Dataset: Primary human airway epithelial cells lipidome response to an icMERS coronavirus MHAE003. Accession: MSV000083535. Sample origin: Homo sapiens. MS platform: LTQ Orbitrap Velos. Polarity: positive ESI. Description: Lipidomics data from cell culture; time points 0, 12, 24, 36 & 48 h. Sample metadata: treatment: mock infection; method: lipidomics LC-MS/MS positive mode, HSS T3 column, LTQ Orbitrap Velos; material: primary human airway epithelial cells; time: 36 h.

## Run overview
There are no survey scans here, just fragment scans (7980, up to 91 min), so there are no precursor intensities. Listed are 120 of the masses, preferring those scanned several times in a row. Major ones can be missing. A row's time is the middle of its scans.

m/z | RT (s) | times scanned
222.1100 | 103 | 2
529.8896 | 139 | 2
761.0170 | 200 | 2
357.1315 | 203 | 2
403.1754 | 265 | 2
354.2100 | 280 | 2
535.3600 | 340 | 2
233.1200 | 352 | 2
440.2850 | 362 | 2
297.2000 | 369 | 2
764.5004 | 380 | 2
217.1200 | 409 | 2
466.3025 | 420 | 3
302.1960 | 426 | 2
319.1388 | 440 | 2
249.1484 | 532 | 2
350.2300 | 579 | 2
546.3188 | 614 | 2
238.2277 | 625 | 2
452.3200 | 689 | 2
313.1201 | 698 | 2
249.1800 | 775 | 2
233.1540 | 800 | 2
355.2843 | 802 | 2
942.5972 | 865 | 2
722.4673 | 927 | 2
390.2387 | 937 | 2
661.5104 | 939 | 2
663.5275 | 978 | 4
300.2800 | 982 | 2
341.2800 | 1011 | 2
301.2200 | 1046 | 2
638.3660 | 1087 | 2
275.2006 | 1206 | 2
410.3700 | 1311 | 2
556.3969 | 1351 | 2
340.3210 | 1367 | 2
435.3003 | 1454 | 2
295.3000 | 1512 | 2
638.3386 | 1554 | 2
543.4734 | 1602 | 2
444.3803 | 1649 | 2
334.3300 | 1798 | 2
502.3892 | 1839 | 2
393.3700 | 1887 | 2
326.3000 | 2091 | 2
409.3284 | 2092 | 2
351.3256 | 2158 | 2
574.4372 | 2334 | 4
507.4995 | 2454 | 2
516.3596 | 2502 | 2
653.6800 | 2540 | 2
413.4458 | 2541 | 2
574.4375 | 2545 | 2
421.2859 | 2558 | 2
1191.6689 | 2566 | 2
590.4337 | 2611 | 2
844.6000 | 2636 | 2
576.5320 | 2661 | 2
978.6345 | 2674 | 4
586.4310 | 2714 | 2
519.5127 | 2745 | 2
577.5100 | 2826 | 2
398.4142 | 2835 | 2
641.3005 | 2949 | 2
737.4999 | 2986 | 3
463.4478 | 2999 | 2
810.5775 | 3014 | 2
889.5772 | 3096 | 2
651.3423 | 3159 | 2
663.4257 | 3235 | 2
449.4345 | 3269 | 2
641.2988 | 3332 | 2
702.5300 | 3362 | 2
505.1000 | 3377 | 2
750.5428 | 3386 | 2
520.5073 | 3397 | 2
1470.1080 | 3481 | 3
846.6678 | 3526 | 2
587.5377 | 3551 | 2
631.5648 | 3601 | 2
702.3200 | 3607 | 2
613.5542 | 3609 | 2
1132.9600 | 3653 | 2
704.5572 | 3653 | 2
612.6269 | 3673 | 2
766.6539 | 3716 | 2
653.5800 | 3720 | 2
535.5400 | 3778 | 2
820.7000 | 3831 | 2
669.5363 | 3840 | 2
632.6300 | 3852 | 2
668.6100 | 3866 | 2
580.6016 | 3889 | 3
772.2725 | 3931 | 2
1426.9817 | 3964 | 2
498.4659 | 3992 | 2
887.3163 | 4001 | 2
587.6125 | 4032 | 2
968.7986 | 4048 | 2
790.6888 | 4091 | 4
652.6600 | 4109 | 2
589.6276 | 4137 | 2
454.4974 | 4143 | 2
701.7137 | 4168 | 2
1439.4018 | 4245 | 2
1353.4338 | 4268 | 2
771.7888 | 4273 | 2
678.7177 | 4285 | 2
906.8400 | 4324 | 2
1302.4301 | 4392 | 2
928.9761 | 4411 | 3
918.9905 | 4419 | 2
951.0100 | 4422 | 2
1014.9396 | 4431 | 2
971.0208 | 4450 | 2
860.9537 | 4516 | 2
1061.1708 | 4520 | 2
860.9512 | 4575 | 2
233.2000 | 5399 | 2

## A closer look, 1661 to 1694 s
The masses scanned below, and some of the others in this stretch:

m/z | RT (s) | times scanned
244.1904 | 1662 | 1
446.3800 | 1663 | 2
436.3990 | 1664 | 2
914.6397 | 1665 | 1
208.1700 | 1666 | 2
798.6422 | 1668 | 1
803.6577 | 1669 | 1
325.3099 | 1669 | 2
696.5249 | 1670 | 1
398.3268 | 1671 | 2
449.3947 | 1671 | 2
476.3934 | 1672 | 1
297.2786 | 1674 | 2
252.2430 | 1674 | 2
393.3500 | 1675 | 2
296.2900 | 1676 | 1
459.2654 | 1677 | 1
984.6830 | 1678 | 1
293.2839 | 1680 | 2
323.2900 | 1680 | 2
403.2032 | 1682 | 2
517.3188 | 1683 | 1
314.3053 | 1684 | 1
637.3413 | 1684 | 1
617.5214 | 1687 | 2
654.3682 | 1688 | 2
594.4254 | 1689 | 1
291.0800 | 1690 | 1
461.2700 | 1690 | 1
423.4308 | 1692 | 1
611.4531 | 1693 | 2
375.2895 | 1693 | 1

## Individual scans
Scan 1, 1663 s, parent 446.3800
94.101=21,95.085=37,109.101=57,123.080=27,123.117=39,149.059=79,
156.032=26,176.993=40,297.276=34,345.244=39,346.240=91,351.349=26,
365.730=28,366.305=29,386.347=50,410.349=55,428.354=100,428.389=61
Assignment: Small ions: 123.117 C9H15+, 109.101 C8H13+, 95.085 C7H11+. Formula: undetermined. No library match.

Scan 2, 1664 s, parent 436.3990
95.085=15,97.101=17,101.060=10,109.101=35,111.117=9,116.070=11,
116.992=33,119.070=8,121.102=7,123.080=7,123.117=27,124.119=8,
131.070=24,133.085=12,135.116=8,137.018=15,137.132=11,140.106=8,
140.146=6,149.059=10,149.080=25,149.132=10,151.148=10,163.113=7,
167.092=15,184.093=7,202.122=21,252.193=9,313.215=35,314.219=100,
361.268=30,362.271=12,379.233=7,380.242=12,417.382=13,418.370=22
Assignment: Small ions: 151.148 C11H19+, 149.132 C11H17+, 137.132 C10H17+, 123.117 C9H15+, 121.102 C9H13+, 119.070 C5H11O3+, 116.070 C5H10NO2+, 111.117 C8H15+, 109.101 C8H13+, 97.101 C7H13+, 95.085 C7H11+. Formula: undetermined. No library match.

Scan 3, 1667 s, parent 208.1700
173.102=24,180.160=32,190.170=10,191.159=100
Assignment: The ion is C13H22NO+. This scan alone may not settle the call. Much of the strong signal is not assigned to this ion.

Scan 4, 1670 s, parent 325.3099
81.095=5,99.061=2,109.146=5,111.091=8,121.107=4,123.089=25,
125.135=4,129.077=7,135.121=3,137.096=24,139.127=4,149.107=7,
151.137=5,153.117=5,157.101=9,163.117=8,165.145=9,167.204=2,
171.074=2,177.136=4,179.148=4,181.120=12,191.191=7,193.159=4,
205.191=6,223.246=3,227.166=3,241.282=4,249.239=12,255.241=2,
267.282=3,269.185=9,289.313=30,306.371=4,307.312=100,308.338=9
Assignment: Tentative composition C21H41O2+. This scan alone may not settle the call. Much of the strong signal is not assigned to this ion.

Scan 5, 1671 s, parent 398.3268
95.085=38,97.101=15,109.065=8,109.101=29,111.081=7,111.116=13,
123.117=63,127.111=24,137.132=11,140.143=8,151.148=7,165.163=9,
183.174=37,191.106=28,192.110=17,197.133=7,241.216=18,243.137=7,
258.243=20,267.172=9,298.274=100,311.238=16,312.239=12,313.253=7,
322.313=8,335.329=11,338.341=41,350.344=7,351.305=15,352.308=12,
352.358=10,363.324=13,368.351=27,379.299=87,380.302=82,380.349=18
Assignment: Small ions: 165.163 C12H21+, 151.148 C11H19+, 140.143 C9H18N+, 137.132 C10H17+, 123.117 C9H15+, 111.116 C8H15+, 111.081 C7H11O+, 109.101 C8H13+, 97.101 C7H13+, 95.085 C7H11+. Formula: undetermined. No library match.

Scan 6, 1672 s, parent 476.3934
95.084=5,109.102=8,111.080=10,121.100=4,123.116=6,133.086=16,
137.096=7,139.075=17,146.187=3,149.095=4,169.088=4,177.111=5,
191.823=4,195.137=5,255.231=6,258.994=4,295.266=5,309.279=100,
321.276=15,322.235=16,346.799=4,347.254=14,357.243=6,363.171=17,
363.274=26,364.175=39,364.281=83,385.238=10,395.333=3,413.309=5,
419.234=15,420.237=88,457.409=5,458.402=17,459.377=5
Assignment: Likely formula C26H50O6 ([M+NH4]+, ion C26H54NO6+).

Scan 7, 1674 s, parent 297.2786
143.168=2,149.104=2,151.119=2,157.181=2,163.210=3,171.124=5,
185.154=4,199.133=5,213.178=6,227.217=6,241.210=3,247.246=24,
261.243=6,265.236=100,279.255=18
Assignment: Tentative composition C19H37O2+. Much of the strong signal is not assigned to this ion.

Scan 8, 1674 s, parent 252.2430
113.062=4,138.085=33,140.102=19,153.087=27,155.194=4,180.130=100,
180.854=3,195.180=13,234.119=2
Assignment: The ion is C15H30N3+. This scan alone may not settle the call. Much of the strong signal is not assigned to this ion.

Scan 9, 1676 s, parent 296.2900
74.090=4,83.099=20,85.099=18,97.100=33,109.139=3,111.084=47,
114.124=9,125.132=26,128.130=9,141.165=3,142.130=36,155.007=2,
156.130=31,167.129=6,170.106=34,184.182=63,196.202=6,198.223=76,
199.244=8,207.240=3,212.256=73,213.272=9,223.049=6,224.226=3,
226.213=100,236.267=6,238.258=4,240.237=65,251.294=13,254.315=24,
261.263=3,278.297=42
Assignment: Formula: undetermined. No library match.

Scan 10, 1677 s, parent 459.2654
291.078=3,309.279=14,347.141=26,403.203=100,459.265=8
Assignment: Tentative composition C27H40O4P+. Estimated probability 0.54.
Peak assignments:
- 459.265: precursor
- 403.203: C23H32O4P+
- 347.141: C19H24O4P+

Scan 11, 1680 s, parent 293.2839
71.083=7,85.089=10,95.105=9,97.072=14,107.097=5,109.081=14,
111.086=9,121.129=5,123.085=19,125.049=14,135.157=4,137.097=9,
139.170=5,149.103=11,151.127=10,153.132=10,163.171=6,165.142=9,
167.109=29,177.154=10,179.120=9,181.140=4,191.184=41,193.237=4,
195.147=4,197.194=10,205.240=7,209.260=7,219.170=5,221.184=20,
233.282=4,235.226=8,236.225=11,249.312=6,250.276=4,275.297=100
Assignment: The ion is C20H37O+. This scan alone may not settle the call. Much of the strong signal is not assigned to this ion.

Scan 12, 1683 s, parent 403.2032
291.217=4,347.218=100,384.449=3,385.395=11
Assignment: Tentative composition C23H32O4P+. This scan alone may not settle the call. Much of the strong signal is not assigned to this ion.

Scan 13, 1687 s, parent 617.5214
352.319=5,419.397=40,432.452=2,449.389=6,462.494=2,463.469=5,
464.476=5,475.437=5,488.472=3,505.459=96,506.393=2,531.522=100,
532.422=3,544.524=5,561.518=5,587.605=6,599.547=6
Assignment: Reads as inorganic or metal-containing ion. This scan alone may not settle the call. Estimated probability 0.78.

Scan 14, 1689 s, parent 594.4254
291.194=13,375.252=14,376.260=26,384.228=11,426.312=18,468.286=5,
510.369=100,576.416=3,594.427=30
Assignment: Candidate ion formulas, none certain: C36H56N3O4+ 0.41. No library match.

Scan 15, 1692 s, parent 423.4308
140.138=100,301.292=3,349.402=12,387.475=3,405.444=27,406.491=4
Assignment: Tentative composition C27H55N2O+. Much of the strong signal is not assigned to this ion.

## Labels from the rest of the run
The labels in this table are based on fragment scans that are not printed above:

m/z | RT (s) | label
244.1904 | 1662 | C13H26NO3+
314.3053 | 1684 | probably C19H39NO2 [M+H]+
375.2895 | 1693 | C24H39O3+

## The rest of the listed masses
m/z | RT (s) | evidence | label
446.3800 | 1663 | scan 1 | unknown
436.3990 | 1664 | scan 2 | unknown
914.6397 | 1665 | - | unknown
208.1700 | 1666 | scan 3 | probably C13H22NO+ (the spectrum may be mixed)
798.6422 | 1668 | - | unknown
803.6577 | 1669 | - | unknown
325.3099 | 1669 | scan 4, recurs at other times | tentatively C21H41O2+ (the spectrum may be mixed) (perhaps background, or a peak's tail)
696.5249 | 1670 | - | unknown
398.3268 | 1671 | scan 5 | unknown
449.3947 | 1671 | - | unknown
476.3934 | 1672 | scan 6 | probably C26H50O6 [M+NH4]+
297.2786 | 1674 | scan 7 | tentatively C19H37O2+ (the spectrum may be mixed)
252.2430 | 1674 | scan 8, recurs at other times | probably C15H30N3+ (the spectrum may be mixed) (perhaps background, or a peak's tail)
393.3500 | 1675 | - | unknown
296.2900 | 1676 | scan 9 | unknown
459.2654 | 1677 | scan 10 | tentatively C27H40O4P+
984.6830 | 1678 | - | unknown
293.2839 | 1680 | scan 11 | probably C20H37O+ (the spectrum may be mixed)
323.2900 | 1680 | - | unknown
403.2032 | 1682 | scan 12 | tentatively C23H32O4P+ (the spectrum may be mixed)
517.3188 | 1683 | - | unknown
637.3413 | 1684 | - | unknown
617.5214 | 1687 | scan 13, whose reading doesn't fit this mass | unknown
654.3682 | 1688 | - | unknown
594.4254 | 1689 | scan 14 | unknown
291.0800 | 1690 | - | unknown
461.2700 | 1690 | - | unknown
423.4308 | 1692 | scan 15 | tentatively C27H55N2O+ (the spectrum may be mixed)
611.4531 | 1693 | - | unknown